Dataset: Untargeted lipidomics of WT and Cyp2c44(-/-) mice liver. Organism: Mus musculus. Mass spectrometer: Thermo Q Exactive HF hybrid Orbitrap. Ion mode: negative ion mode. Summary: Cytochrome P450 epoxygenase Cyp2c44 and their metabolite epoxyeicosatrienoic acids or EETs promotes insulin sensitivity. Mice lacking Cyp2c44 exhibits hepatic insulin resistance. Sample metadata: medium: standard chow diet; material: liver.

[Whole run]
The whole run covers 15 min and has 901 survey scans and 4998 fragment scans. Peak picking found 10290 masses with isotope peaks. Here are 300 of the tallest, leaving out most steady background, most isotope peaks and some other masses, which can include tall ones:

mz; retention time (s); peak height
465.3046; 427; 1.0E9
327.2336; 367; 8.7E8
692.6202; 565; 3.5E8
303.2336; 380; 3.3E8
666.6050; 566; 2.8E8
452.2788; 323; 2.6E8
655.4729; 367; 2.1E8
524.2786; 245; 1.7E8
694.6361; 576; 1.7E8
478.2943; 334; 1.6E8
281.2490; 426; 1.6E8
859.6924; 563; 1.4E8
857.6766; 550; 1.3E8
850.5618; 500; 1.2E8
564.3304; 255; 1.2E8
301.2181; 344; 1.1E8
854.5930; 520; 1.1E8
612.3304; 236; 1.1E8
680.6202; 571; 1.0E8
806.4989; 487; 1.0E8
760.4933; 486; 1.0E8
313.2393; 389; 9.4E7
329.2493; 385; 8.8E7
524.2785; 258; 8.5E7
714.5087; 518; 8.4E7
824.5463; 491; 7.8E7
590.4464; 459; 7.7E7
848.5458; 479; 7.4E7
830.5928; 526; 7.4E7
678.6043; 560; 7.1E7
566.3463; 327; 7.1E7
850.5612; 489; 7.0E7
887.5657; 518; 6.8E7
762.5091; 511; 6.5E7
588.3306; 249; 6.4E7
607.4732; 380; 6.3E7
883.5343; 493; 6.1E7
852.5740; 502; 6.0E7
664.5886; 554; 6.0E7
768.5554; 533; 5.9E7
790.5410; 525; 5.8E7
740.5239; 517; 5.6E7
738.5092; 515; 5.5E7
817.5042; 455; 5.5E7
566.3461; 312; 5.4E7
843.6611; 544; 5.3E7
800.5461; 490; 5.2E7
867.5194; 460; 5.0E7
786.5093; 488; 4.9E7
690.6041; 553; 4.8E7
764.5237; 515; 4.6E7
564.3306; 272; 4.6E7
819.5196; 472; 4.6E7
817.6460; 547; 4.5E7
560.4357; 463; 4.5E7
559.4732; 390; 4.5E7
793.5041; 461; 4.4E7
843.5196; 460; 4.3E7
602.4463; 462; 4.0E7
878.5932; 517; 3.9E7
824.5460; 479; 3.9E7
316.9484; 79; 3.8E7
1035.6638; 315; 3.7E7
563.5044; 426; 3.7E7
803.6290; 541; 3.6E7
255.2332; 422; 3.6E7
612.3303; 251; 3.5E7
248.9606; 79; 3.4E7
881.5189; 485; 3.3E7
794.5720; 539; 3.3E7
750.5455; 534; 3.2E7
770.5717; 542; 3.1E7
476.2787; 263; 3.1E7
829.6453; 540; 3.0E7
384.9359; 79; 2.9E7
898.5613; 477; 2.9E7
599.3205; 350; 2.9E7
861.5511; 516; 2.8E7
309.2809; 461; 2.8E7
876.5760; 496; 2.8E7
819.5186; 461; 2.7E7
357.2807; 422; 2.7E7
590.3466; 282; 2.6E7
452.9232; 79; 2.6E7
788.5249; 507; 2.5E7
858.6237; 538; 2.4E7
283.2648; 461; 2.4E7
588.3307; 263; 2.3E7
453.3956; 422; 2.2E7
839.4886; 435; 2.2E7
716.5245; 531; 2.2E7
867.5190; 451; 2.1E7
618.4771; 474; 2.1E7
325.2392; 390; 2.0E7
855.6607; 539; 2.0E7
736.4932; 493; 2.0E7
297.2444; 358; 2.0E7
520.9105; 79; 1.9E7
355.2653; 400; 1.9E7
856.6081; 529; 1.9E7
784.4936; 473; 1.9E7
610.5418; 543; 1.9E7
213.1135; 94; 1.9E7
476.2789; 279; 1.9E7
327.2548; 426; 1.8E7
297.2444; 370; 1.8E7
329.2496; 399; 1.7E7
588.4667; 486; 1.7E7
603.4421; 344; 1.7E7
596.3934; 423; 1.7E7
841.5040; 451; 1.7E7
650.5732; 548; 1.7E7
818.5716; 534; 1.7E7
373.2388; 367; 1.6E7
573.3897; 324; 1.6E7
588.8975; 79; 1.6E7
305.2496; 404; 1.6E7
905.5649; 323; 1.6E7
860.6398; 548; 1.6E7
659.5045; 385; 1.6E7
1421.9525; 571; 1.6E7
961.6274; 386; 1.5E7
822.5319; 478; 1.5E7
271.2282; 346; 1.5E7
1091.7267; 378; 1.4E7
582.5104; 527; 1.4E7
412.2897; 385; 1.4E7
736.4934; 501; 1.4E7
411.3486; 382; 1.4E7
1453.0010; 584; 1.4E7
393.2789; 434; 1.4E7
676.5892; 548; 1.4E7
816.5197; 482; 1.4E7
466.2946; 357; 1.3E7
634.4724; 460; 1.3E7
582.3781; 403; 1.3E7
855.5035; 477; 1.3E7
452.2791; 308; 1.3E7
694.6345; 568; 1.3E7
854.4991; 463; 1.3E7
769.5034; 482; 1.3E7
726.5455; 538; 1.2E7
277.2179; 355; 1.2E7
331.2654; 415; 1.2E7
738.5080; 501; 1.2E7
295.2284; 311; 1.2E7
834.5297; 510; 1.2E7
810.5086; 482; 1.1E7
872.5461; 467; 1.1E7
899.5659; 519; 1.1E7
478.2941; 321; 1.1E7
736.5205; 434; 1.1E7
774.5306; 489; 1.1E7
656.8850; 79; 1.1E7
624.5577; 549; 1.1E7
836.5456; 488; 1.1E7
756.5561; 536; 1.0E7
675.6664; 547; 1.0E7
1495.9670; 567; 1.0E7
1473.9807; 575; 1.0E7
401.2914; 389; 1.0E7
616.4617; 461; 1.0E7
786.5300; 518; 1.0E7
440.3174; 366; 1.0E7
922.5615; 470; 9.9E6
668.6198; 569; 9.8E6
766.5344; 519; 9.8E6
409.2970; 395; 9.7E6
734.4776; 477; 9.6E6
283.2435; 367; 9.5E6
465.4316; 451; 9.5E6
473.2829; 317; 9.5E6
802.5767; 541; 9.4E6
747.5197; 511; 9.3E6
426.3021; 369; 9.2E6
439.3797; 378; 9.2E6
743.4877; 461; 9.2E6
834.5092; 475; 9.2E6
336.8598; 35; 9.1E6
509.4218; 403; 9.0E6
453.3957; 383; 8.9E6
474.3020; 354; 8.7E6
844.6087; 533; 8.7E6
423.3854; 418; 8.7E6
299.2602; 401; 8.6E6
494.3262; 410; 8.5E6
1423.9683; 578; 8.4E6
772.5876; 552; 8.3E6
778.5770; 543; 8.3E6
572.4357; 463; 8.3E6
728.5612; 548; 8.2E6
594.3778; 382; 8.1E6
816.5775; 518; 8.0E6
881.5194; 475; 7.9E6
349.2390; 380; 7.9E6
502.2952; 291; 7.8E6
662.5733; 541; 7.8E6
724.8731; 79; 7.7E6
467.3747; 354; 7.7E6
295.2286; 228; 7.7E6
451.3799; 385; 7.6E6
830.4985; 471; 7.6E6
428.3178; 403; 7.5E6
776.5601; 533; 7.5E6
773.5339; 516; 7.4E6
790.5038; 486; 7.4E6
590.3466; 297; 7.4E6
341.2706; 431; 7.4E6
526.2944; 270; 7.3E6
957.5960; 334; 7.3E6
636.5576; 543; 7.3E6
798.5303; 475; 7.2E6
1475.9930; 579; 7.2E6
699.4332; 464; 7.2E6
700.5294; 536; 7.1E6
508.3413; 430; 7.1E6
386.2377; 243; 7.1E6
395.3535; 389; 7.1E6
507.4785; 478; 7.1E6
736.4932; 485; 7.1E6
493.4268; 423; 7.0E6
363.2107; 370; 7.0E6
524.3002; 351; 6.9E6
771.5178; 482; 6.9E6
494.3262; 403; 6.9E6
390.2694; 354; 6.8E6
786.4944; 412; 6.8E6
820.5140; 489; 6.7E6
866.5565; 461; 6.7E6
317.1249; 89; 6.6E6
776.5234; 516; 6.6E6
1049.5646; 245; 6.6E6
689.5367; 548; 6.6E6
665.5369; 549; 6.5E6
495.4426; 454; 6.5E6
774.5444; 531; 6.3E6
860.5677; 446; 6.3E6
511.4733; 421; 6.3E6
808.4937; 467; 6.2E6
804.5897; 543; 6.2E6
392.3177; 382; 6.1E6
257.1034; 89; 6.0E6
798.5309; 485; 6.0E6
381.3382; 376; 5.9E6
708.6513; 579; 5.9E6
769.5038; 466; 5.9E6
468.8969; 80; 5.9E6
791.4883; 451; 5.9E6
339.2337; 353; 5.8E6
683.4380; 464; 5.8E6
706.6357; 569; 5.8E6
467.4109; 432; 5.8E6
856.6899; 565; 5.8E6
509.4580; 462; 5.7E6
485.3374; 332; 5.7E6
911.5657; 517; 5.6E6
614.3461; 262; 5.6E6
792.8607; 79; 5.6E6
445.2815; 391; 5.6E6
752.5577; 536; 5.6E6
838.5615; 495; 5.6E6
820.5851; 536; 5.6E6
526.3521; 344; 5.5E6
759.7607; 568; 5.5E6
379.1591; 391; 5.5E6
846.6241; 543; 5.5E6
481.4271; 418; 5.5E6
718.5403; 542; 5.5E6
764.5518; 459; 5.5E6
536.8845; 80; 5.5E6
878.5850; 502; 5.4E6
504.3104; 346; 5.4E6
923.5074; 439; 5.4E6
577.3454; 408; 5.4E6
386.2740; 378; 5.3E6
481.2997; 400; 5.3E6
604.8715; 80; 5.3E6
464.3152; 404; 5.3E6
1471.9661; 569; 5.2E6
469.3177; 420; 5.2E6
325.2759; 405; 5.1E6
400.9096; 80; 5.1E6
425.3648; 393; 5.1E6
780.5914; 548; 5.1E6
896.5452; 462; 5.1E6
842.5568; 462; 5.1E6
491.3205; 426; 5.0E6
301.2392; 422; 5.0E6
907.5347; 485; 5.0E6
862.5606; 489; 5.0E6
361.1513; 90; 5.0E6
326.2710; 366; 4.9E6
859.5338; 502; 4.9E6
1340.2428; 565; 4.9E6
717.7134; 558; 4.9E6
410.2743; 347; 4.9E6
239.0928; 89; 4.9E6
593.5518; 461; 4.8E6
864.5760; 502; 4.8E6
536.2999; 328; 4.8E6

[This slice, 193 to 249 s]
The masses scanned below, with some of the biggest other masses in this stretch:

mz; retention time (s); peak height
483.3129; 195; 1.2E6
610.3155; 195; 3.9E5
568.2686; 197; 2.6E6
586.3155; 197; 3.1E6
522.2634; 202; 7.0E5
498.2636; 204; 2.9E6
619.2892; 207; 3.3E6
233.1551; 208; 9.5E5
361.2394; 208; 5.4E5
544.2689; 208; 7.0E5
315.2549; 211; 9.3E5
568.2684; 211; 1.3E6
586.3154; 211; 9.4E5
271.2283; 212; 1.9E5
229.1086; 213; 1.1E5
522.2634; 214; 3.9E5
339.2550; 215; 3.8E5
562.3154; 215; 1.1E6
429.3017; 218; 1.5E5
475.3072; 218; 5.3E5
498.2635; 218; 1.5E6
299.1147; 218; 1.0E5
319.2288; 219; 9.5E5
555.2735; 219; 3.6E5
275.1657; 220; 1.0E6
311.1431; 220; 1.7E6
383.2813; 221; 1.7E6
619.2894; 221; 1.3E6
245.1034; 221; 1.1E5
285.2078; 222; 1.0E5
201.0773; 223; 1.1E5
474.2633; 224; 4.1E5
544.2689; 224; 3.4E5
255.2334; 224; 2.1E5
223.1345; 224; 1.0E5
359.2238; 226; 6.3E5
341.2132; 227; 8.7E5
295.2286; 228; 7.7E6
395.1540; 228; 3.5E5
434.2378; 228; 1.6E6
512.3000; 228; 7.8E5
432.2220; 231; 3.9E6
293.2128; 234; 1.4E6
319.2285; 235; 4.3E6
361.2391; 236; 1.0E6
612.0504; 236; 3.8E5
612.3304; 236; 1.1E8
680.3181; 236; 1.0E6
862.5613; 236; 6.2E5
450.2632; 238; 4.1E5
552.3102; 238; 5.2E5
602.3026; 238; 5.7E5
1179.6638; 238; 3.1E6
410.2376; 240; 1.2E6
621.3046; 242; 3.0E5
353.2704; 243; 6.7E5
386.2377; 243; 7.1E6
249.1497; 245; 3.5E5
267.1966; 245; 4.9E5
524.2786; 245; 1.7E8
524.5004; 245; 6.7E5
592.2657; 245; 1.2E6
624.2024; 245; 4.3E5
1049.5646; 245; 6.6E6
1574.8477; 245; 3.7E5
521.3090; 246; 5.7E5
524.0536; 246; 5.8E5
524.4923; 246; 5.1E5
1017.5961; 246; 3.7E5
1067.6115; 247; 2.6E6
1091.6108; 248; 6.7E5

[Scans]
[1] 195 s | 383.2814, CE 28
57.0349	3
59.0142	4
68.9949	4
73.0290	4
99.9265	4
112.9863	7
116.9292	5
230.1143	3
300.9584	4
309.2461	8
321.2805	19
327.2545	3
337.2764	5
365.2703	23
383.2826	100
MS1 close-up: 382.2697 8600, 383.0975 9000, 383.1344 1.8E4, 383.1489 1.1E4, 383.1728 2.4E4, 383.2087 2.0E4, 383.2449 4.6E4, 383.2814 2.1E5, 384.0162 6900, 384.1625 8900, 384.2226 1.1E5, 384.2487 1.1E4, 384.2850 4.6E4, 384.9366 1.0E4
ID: The ion is C22H39O5-.
Assigned peaks:
- 383.2826 = C22H39O5- precursor
- 365.2703 = C22H37O4- (loss of H2O)
- 337.2764 = C21H37O3- (loss of CH2O2)
- 327.2545 = C19H35O4- (loss of C3H4O)
- 321.2805 = C21H37O2- (loss of CH2O3)
- 73.0290 = C3H5O2-
- 59.0142 = C2H3O2-
- 57.0349 = C3H5O-

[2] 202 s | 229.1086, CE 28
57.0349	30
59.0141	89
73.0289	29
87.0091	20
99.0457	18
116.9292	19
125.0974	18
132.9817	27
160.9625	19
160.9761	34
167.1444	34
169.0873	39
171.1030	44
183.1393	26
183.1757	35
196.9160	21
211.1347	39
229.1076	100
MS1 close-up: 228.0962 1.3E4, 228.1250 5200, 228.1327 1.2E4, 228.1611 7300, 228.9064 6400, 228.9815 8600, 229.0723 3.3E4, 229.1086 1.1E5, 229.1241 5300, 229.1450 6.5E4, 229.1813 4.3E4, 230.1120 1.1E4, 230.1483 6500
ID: Best ion formula, uncertain: C11H17O5-. The spectrum may be mixed.
Assigned peaks:
- 229.1076 = C11H17O5- precursor
- 171.1030 = C9H15O3- (loss of C2H2O2)
- 169.0873 = C9H13O3- (loss of C2H4O2)
- 125.0974 = C8H13O-
- 99.0457 = C5H7O2-
- 87.0091 = C3H3O3-
- 73.0289 = C3H5O2-
- 59.0141 = C2H3O2-
- 57.0349 = C3H5O-

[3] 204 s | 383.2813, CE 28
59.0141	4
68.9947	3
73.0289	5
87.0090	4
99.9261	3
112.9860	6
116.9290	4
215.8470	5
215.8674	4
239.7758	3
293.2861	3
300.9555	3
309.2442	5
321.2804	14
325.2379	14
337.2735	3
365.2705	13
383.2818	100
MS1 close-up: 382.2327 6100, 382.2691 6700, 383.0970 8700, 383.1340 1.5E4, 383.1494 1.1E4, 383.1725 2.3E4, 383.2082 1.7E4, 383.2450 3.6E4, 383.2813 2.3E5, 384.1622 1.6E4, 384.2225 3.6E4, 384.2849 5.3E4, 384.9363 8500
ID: The ion is C22H39O5-.
Assigned peaks:
- 383.2818 = C22H39O5- precursor
- 365.2705 = C22H37O4- (loss of H2O)
- 325.2379 = C19H33O4- (loss of C3H6O)
- 321.2804 = C21H37O2- (loss of CH2O3)
- 309.2442 = C19H33O3- (loss of C3H6O2)
- 293.2861 = C20H37O- (loss of C2H2O4)
- 87.0090 = C3H3O3-
- 73.0289 = C3H5O2-
- 59.0141 = C2H3O2-

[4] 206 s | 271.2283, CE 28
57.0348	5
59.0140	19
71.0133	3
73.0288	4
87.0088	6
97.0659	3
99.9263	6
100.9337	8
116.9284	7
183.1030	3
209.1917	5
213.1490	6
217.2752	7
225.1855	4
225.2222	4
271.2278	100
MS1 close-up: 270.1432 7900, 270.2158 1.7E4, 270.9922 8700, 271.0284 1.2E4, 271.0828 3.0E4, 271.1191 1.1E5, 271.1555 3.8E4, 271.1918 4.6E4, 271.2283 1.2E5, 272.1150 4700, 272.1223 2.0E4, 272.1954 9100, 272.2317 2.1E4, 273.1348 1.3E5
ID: The ion is C16H31O3-.
Assigned peaks:
- 271.2278 = C16H31O3- precursor
- 225.2222 = C15H29O- (loss of CH2O2)
- 225.1855 = C14H25O2- (loss of C2H6O)
- 213.1490 = C12H21O3- (loss of C4H10)
- 209.1917 = C14H25O- (loss of C2H6O2)
- 97.0659 = C6H9O-
- 87.0088 = C3H3O3-
- 73.0288 = C3H5O2-
- 71.0133 = C3H3O2-
- 59.0140 = C2H3O2-
- 57.0348 = C3H5O-

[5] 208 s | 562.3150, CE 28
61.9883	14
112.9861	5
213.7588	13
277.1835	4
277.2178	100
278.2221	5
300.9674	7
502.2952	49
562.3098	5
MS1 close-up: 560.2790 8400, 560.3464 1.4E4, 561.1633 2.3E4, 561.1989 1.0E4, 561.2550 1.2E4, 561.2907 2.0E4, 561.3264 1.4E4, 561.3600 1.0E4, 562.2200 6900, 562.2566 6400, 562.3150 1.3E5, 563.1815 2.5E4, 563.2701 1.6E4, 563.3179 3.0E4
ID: Level 3: LPC 18:3 | C26H48NO7P | [M+HCOO]-. The chain is known only by its carbons and double bonds.
Assigned peaks:
- 562.3098 = C27H49NO9P- precursor
- 502.2952 = C25H45NO7P- (loss of C2H4O2)
- 277.2178 = C18H29O2-

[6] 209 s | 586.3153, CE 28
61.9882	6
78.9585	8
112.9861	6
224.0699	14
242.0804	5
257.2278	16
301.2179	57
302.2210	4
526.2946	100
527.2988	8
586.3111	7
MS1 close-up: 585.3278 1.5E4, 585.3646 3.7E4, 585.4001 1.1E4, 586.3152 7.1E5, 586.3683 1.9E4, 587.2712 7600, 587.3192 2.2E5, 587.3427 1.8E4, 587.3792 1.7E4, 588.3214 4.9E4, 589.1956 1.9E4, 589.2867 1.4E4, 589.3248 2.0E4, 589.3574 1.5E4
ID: Fragments are those of a lysophosphatidylcholine. Mass fits LPC 20:5, C28H48NO7P, as [M+HCOO]-.
Assigned peaks:
- 586.3111 = C29H49NO9P- precursor
- 526.2946 = C27H45NO7P- (loss of C2H4O2)
- 301.2179 = C20H29O2-
- 257.2278 = C19H29-
- 242.0804 = C7H17NO6P-
- 224.0699 = C7H15NO5P-
- 78.9585 = O3P-

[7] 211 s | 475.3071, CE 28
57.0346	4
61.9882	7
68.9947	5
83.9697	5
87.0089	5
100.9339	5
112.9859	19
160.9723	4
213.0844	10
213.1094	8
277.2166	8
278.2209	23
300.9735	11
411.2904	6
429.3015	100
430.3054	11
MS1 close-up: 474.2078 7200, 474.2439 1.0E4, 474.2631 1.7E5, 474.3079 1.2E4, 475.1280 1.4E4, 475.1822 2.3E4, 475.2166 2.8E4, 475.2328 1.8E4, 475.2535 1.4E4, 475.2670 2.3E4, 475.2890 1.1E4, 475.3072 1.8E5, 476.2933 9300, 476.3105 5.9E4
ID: The ion is C28H43O6-.
Assigned peaks:
- 429.3015 = C27H41O4- (loss of CH2O2)
- 411.2904 = C27H39O3- (loss of CH2O2 + H2O)
- 87.0089 = C3H3O3-
- 57.0346 = C3H5O-

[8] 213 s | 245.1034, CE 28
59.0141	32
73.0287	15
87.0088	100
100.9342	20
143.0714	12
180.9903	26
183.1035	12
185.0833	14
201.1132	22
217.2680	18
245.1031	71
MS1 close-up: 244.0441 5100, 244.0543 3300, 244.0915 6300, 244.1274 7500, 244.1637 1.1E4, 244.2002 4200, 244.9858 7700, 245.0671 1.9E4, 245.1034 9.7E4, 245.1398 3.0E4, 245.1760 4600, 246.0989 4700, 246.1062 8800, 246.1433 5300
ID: The ion is C11H17O6-.
Assigned peaks:
- 245.1031 = C11H17O6- precursor
- 201.1132 = C10H17O4- (loss of CO2)
- 183.1035 = C10H15O3- (loss of CH2O3)
- 143.0714 = C7H11O3-
- 87.0088 = C3H3O3-
- 73.0287 = C3H5O2-
- 59.0141 = C2H3O2-

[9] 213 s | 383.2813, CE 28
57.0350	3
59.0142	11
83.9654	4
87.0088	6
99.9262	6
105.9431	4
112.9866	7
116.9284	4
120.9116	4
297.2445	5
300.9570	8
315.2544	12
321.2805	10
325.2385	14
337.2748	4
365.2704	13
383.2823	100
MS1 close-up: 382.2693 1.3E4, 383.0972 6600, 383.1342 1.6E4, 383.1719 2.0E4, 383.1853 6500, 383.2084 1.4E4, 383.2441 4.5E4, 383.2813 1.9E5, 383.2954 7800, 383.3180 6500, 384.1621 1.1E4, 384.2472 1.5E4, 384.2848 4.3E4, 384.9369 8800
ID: The ion is C22H39O5-. Class: Fatty Acyls.
Assigned peaks:
- 383.2823 = C22H39O5- precursor
- 365.2704 = C22H37O4- (loss of H2O)
- 337.2748 = C21H37O3- (loss of CH2O2)
- 325.2385 = C19H33O4- (loss of C3H6O)
- 321.2805 = C21H37O2- (loss of CH2O3)
- 315.2544 = C18H35O4- (loss of C4H4O)
- 297.2445 = C18H33O3- (loss of C4H6O2)
- 87.0088 = C3H3O3-
- 59.0142 = C2H3O2-
- 57.0350 = C3H5O-

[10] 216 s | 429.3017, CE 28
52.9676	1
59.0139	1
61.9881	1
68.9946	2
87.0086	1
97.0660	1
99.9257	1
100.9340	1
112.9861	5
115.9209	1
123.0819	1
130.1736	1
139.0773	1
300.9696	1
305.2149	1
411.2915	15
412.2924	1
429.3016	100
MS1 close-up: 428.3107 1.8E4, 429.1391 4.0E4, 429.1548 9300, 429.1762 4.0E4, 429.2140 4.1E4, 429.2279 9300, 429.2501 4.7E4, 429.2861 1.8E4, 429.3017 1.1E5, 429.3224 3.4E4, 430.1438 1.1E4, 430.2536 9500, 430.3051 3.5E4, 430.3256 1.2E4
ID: Tentatively CC(CCCC(C)C1CCC2C3C(O)CC4=CC(=O)CCC4(C)C3CCC12C)C(=O)O or a related isomer (C27H42O4, [M-H]-). The spectrum may be mixed.
Ranked candidates for C27H42O4 [M-H]-:
- CC(CCCC(C)C1CCC2C3C(O)CC4=CC(=O)CCC4(C)C3CCC12C)C(=O)O: 0.21
- CC12CCC(=O)C=C1CC(CCCCCCC(=O)O)C1C2CCC2(C)C1CCC2(C)O: 0.09
- CC(CCCC(C)C1CCC2C3CCC4=CC(=O)CC(O)C4(C)C3CCC12C)C(=O)O: 0.04
- not listed: 0.66
Assigned peaks:
- 429.3016 = C27H41O4- precursor
- 411.2915 = C27H39O3- (loss of H2O)
- 139.0773 = C8H11O2-
- 123.0819 = C8H11O-
- 97.0660 = C6H9O-
- 87.0086 = C3H3O3-
- 59.0139 = C2H3O2-

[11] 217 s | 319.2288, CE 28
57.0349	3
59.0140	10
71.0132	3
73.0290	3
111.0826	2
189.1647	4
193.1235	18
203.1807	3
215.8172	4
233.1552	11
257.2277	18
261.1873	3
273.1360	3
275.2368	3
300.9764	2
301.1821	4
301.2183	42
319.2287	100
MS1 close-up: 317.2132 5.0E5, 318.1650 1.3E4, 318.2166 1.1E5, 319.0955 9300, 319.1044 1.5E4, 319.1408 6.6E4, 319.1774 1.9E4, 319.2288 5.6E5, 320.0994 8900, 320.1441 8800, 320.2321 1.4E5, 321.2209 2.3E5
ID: The ion is C20H31O3-.
Assigned peaks:
- 319.2287 = C20H31O3- precursor
- 301.2183 = C20H29O2- (loss of H2O)
- 261.1873 = C17H25O2- (loss of C3H6O)
- 257.2277 = C19H29- (loss of CH2O3)
- 233.1552 = C15H21O2- (loss of C5H10O)
- 203.1807 = C15H23-
- 193.1235 = C12H17O2-
- 189.1647 = C14H21-
- 111.0826 = C7H11O-
- 73.0290 = C3H5O2-
- 71.0132 = C3H3O2-
- 59.0140 = C2H3O2-
- 57.0349 = C3H5O-

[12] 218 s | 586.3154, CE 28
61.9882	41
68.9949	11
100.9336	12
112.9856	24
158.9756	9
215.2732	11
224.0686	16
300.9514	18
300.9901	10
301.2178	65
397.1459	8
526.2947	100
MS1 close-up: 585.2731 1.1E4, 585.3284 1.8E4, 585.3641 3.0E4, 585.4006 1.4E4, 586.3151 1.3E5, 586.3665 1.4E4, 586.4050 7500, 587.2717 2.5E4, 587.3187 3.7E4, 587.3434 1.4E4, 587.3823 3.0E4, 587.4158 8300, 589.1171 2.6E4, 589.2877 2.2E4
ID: LPC 20:5, C28H48NO7P, [M+HCOO]-; lysophosphatidylcholine by its class-specific fragments.
Assigned peaks:
- 526.2947 = C27H45NO7P- (loss of C2H4O2)
- 301.2178 = C20H29O2-
- 224.0686 = C11H12O5-•

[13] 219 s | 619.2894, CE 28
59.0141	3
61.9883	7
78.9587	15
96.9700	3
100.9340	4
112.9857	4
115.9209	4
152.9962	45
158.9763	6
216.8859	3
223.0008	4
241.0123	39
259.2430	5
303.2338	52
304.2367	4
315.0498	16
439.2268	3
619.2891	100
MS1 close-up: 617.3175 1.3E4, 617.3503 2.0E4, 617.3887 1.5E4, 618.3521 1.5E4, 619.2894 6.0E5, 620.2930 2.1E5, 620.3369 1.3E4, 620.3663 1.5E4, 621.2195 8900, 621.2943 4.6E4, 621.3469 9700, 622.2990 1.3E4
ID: Lipid: LPI 20:4 (C29H49O12P, [M-H]-).
Assigned peaks:
- 619.2891 = C29H48O12P- precursor
- 439.2268 = C23H36O6P-
- 315.0498 = C9H16O10P-
- 303.2338 = C20H31O2-
- 259.2430 = C19H31-
- 241.0123 = C6H10O8P-
- 223.0008 = C6H8O7P-
- 152.9962 = C3H6O5P-
- 96.9700 = H2O4P-
- 78.9587 = O3P-
- 59.0141 = C2H3O2-

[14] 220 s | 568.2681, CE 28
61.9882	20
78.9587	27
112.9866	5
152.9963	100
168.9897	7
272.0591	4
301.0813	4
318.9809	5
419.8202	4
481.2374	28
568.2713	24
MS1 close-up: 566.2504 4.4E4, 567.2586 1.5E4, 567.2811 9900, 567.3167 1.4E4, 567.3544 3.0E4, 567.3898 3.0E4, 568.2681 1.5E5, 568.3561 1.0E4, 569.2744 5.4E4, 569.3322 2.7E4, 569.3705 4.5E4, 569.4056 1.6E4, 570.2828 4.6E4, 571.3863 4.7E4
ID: The ion is C28H43NO9P-.
Assigned peaks:
- 568.2713 = C28H43NO9P- precursor
- 481.2374 = C25H38O7P- (loss of C3H5NO2)
- 152.9963 = C3H6O5P-
- 78.9587 = O3P-

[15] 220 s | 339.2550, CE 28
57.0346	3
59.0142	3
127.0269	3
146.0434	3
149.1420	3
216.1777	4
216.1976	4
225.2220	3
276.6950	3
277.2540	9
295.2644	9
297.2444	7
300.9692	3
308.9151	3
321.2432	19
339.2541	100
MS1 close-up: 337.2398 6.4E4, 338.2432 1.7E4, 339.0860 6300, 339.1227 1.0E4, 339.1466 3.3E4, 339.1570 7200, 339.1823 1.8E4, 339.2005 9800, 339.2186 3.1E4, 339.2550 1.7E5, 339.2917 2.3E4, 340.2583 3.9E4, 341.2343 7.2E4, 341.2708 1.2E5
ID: C20H35O4-; most likely C20H36O4 as [M-H]-. No structure assigned.
Assigned peaks:
- 339.2541 = C20H35O4- precursor
- 321.2432 = C20H33O3- (loss of H2O)
- 297.2444 = C18H33O3- (loss of C2H2O)
- 295.2644 = C19H35O2- (loss of CO2)
- 277.2540 = C19H33O- (loss of CH2O3)
- 225.2220 = C15H29O-
- 59.0142 = C2H3O2-
- 57.0346 = C3H5O-

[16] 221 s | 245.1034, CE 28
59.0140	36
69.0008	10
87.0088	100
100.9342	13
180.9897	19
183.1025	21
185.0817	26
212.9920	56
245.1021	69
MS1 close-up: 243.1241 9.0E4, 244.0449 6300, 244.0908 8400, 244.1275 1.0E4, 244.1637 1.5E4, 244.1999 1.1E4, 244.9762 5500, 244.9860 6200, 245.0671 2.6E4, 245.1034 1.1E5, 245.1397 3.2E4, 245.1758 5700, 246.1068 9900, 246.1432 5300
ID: The ion is C11H17O6-.
Assigned peaks:
- 245.1021 = C11H17O6- precursor
- 185.0817 = C9H13O4- (loss of C2H4O2)
- 183.1025 = C10H15O3- (loss of CH2O3)
- 87.0088 = C3H3O3-
- 59.0140 = C2H3O2-

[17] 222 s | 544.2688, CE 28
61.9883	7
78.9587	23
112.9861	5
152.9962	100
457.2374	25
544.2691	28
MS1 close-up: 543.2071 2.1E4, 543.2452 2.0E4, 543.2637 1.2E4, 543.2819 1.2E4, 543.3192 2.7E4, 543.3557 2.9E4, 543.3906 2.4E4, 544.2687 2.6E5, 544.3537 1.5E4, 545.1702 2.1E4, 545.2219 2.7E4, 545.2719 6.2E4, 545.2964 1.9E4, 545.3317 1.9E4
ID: The ion is C26H43NO9P-. Class: Glycerophospholipids.
Assigned peaks:
- 544.2691 = C26H43NO9P- precursor
- 457.2374 = C23H38O7P- (loss of C3H5NO2)
- 152.9962 = C3H6O5P-
- 78.9587 = O3P-

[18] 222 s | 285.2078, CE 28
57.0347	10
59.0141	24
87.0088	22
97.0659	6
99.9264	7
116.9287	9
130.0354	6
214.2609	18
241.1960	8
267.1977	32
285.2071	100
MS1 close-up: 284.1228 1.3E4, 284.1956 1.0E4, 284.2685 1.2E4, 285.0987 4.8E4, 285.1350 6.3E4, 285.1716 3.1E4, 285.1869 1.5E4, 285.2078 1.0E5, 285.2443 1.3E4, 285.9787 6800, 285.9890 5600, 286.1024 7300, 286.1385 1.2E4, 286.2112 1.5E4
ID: The ion is C16H29O4-.
Assigned peaks:
- 285.2071 = C16H29O4- precursor
- 267.1977 = C16H27O3- (loss of H2O)
- 97.0659 = C6H9O-
- 87.0088 = C3H3O3-
- 59.0141 = C2H3O2-
- 57.0347 = C3H5O-

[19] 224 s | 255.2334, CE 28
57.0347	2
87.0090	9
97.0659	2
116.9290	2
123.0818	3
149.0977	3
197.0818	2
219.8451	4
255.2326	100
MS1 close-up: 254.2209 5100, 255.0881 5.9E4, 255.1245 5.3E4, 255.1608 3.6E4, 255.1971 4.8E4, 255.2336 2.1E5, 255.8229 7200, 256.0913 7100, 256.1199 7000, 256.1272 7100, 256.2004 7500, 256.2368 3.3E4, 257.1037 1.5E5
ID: Best ion formula, uncertain: C16H31O2-. The spectrum may be mixed.

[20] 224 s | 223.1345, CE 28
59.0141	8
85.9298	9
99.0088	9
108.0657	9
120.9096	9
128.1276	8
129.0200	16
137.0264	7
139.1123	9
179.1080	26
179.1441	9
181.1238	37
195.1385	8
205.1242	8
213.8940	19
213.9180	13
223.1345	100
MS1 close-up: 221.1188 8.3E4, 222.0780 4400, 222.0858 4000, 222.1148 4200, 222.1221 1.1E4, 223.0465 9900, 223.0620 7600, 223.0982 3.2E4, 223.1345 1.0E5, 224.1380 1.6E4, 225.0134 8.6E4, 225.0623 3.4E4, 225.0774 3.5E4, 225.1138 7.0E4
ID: The ion is C13H19O3-.
Assigned peaks:
- 223.1345 = C13H19O3- precursor
- 205.1242 = C13H17O2- (loss of H2O)
- 195.1385 = C12H19O2- (loss of CO)
- 181.1238 = C11H17O2- (loss of C2H2O)
- 179.1441 = C12H19O- (loss of CO2)
- 179.1080 = C11H15O2- (loss of C2H4O)
- 139.1123 = C9H15O- (loss of C4H4O2)
- 99.0088 = C4H3O3-
- 59.0141 = C2H3O2-

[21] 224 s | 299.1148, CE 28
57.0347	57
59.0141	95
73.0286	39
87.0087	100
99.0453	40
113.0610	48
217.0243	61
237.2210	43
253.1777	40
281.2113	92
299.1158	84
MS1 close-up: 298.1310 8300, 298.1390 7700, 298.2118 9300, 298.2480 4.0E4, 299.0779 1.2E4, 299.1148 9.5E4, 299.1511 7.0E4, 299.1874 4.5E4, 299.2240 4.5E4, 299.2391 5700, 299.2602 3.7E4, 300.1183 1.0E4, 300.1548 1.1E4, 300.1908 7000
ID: The ion is C14H19O7-. A better scan would help confirm this. The spectrum may be mixed.
Assigned peaks:
- 299.1158 = C14H19O7- precursor
- 113.0610 = C6H9O2-
- 99.0453 = C5H7O2-
- 87.0087 = C3H3O3-
- 73.0286 = C3H5O2-
- 59.0141 = C2H3O2-
- 57.0347 = C3H5O-

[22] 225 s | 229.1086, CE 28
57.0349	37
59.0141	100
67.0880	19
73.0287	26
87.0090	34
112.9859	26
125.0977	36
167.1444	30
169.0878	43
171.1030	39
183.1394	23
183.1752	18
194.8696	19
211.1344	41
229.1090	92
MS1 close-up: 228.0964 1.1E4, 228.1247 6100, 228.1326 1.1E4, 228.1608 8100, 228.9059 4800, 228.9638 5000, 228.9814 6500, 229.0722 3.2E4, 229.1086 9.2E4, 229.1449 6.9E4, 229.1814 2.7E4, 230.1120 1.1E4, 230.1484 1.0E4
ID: The ion is C11H17O5-.
Assigned peaks:
- 229.1090 = C11H17O5- precursor
- 171.1030 = C9H15O3- (loss of C2H2O2)
- 169.0878 = C9H13O3- (loss of C2H4O2)
- 125.0977 = C8H13O-
- 87.0090 = C3H3O3-
- 73.0287 = C3H5O2-
- 59.0141 = C2H3O2-
- 57.0349 = C3H5O-

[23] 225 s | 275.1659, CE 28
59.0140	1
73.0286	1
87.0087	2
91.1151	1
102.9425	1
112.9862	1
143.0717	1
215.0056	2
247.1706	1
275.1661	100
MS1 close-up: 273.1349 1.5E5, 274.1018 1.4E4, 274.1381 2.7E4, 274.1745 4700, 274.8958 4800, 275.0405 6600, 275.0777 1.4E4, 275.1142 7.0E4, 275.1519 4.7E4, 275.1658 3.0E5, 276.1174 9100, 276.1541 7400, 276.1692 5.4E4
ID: The ion is C17H23O3-.
Assigned peaks:
- 275.1661 = C17H23O3- precursor
- 247.1706 = C16H23O2- (loss of CO)
- 143.0717 = C7H11O3-
- 87.0087 = C3H3O3-
- 59.0140 = C2H3O2-

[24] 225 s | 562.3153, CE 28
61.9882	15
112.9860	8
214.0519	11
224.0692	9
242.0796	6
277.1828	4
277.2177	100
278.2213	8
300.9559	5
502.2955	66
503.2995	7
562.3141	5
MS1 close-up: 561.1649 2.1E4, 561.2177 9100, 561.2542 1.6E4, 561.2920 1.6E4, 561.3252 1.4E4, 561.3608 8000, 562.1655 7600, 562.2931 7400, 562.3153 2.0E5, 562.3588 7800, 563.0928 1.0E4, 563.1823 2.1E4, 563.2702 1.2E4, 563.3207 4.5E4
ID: Fragments are those of a lysophosphatidylcholine. Mass fits LPC 18:3, C26H48NO7P, as [M+HCOO]-. The chain is known only by its carbons and double bonds.
Assigned peaks:
- 562.3141 = C27H49NO9P- precursor
- 502.2955 = C25H45NO7P- (loss of C2H4O2)
- 277.2177 = C18H29O2-
- 242.0796 = C7H17NO6P-
- 224.0692 = C7H15NO5P-
- 214.0519 = C12H8NO3-

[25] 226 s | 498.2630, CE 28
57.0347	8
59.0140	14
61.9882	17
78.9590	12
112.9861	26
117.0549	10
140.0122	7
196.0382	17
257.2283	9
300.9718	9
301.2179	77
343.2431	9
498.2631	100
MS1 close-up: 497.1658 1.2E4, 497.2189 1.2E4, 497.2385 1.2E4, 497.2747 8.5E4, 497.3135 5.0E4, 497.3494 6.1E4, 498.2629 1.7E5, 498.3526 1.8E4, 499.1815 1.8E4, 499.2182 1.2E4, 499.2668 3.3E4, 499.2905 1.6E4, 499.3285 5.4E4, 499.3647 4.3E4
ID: [M-H]- of LPE 20:5, C25H42NO7P (rule-based lipid annotation).
Assigned peaks:
- 498.2631 = C25H41NO7P- precursor
- 301.2179 = C20H29O2-
- 257.2283 = C19H29-
- 196.0382 = C5H11NO5P-
- 140.0122 = C2H7NO4P-
- 78.9590 = O3P-
- 59.0140 = C2H3O2-
- 57.0347 = C3H5O-

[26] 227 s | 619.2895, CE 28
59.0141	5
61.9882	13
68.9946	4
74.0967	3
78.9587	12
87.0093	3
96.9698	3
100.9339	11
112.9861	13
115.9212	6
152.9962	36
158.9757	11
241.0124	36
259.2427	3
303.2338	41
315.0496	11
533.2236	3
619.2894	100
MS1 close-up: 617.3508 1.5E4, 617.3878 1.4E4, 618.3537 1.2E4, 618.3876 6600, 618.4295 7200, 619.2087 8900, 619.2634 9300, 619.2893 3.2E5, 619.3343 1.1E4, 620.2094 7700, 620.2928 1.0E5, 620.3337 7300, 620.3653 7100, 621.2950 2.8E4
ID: LPI 20:4, C29H49O12P, [M-H]-; lysophosphatidylinositol by its class-specific fragments.
Assigned peaks:
- 619.2894 = C29H48O12P- precursor
- 315.0496 = C9H16O10P-
- 303.2338 = C20H31O2-
- 259.2427 = C19H31-
- 241.0124 = C6H10O8P-
- 152.9962 = C3H6O5P-
- 96.9698 = H2O4P-
- 87.0093 = C3H3O3-
- 78.9587 = O3P-
- 59.0141 = C2H3O2-

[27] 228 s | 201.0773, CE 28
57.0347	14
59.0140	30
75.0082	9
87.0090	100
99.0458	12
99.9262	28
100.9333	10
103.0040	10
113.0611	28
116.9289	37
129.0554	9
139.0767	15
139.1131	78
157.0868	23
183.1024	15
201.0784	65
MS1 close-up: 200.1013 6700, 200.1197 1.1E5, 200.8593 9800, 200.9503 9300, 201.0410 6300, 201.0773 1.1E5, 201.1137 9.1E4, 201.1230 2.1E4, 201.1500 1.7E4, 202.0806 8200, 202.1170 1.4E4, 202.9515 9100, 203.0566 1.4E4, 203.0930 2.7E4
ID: Best ion formula, uncertain: C9H13O5-. A better scan would help confirm this. The spectrum may be mixed.
Assigned peaks:
- 201.0784 = C9H13O5- precursor
- 157.0868 = C8H13O3- (loss of CO2)
- 139.0767 = C8H11O2- (loss of CH2O3)
- 129.0554 = C6H9O3- (loss of C3H4O2)
- 113.0611 = C6H9O2- (loss of C3H4O3)
- 103.0040 = C3H3O4- (loss of C6H10O)
- 99.0458 = C5H7O2-
- 87.0090 = C3H3O3-
- 75.0082 = C2H3O3-
- 59.0140 = C2H3O2-
- 57.0347 = C3H5O-

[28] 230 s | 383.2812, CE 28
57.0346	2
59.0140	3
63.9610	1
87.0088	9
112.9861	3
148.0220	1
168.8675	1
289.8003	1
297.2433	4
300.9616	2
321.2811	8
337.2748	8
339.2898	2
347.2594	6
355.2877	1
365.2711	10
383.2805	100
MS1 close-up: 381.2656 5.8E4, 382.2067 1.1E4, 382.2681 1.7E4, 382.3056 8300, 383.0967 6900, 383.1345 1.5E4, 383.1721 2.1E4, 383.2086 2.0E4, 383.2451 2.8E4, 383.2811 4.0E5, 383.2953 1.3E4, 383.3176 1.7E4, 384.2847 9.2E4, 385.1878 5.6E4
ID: The ion is C22H39O5-.
Assigned peaks:
- 383.2805 = C22H39O5- precursor
- 365.2711 = C22H37O4- (loss of H2O)
- 347.2594 = C22H35O3- (loss of 2 H2O)
- 339.2898 = C21H39O3- (loss of CO2)
- 337.2748 = C21H37O3- (loss of CH2O2)
- 321.2811 = C21H37O2- (loss of CH2O3)
- 297.2433 = C18H33O3- (loss of C4H6O2)
- 87.0088 = C3H3O3-
- 59.0140 = C2H3O2-
- 57.0346 = C3H5O-

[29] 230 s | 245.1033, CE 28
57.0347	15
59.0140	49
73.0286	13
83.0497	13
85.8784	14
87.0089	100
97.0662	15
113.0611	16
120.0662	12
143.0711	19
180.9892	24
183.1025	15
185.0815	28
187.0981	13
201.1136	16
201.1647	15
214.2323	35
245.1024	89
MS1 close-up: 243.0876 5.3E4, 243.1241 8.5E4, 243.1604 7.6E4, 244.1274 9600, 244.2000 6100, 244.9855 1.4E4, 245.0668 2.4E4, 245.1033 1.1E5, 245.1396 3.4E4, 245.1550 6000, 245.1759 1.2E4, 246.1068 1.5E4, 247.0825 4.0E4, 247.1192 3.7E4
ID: The ion is C11H17O6-.
Assigned peaks:
- 245.1024 = C11H17O6- precursor
- 201.1136 = C10H17O4- (loss of CO2)
- 187.0981 = C9H15O4- (loss of C2H2O2)
- 185.0815 = C9H13O4- (loss of C2H4O2)
- 183.1025 = C10H15O3- (loss of CH2O3)
- 143.0711 = C7H11O3-
- 113.0611 = C6H9O2-
- 97.0662 = C6H9O-
- 87.0089 = C3H3O3-
- 83.0497 = C5H7O-
- 59.0140 = C2H3O2-
- 57.0347 = C3H5O-

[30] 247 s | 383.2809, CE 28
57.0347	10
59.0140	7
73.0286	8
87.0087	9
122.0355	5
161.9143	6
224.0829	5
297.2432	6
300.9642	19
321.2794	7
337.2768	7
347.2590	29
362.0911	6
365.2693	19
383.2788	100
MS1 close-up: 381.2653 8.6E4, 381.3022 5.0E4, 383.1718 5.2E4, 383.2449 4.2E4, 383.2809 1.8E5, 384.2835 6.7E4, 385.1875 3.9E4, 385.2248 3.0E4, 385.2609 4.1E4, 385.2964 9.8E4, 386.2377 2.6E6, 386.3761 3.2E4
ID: The ion is C22H39O5-.
Assigned peaks:
- 383.2788 = C22H39O5- precursor
- 365.2693 = C22H37O4- (loss of H2O)
- 347.2590 = C22H35O3- (loss of 2 H2O)
- 321.2794 = C21H37O2- (loss of CH2O3)
- 297.2432 = C18H33O3- (loss of C4H6O2)
- 87.0087 = C3H3O3-
- 73.0286 = C3H5O2-
- 59.0140 = C2H3O2-
- 57.0347 = C3H5O-

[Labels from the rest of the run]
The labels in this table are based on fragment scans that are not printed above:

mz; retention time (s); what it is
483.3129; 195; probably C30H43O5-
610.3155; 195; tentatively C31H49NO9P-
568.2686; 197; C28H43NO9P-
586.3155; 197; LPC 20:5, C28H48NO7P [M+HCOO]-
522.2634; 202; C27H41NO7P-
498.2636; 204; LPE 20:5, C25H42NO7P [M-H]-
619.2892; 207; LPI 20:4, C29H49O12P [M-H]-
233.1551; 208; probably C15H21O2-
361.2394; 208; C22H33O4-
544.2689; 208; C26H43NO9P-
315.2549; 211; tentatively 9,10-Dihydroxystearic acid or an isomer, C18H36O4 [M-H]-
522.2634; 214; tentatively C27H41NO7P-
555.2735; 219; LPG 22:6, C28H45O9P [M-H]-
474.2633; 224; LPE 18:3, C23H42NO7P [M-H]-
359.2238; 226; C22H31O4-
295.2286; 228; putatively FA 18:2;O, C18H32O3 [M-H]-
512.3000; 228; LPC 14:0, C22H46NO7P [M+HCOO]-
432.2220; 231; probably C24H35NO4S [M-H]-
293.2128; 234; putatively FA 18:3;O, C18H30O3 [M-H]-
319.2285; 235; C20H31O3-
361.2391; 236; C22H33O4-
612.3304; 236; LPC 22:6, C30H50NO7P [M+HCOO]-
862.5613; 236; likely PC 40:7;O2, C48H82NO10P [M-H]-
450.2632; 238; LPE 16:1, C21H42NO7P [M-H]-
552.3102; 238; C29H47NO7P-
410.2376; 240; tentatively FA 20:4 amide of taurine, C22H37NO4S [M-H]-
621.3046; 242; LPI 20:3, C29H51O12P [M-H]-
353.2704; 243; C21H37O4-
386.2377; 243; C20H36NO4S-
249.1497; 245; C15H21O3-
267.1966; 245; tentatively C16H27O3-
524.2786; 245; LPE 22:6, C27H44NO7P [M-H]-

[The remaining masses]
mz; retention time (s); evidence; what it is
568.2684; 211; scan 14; C28H43NO9P-
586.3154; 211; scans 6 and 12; LPC 20:5, C28H48NO7P [M+HCOO]-
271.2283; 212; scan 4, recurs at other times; C16H31O3- (perhaps background, or a peak's tail)
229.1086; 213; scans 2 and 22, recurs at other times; tentatively C11H17O5- (the spectrum may be mixed) (perhaps background, or a peak's tail)
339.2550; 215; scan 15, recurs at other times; probably C20H36O4 [M-H]- (perhaps background, or a peak's tail)
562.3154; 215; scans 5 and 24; LPC 18:3, C26H48NO7P [M+HCOO]-
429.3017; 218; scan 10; tentatively CC(CCCC(C)C1CCC2C3C(O)CC4=CC(=O)CCC4(C)C3CCC12C)C(=O)O or an isomer, C27H42O4 [M-H]- (the spectrum may be mixed)
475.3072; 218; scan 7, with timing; probably [M+HCOO]- of the molecule that gives 429.3017 (C27H42O4)
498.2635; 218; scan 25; LPE 20:5, C25H42NO7P [M-H]-
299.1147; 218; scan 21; probably C14H19O7- (the spectrum may be mixed)
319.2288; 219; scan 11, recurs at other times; C20H31O3- (perhaps background, or a peak's tail)
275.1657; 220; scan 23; C17H23O3-
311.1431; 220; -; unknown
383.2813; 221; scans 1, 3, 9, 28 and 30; C22H39O5-
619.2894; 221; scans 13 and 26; LPI 20:4, C29H49O12P [M-H]-
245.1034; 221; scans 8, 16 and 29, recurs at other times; C11H17O6- (perhaps background, or a peak's tail)
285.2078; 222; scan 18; C16H29O4-
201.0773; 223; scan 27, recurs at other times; tentatively C9H13O5- (the spectrum may be mixed) (perhaps background, or a peak's tail)
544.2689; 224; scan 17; C26H43NO9P-
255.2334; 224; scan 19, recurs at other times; tentatively C16H31O2- (the spectrum may be mixed) (perhaps background, or a peak's tail)
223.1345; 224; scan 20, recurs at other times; C13H19O3- (perhaps background, or a peak's tail)
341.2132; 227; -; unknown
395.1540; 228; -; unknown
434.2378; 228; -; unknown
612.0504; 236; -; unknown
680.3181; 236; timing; probably [M+HCOO+HCOONa]- of the molecule that gives 612.3304 (LPC 22:6)
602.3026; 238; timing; probably [M+Cl]- of the molecule that gives 612.3304 (LPC 22:6)
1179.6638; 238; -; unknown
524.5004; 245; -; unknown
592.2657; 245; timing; probably [M-H+HCOONa]- of the molecule that gives 524.2786 (LPE 22:6)
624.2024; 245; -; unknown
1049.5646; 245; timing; probably [2M-H]- of the molecule that gives 524.2786 (LPE 22:6)
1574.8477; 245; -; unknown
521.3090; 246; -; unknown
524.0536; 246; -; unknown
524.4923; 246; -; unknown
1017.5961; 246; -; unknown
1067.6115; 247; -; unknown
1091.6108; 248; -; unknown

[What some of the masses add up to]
- At 218 s, 2 masses probably come from one molecule, tentatively CC(CCCC(C)C1CCC2C3C(O)CC4=CC(=O)CCC4(C)C3CCC12C)C(=O)O or an isomer (C27H42O4): 429.3017 [M-H]- and 475.3072 [M+HCOO]-.
- At 236 s, 3 masses probably come from one molecule, LPC 22:6 (C30H50NO7P): 612.3304 [M+HCOO]-, 602.3026 [M+Cl]- and 680.3181 [M+HCOO+HCOONa]-.
- At 245 s, 3 masses probably come from one molecule, LPE 22:6 (C27H44NO7P): 524.2786 [M-H]-, 592.2657 [M-H+HCOONa]- and 1049.5646 [2M-H]-.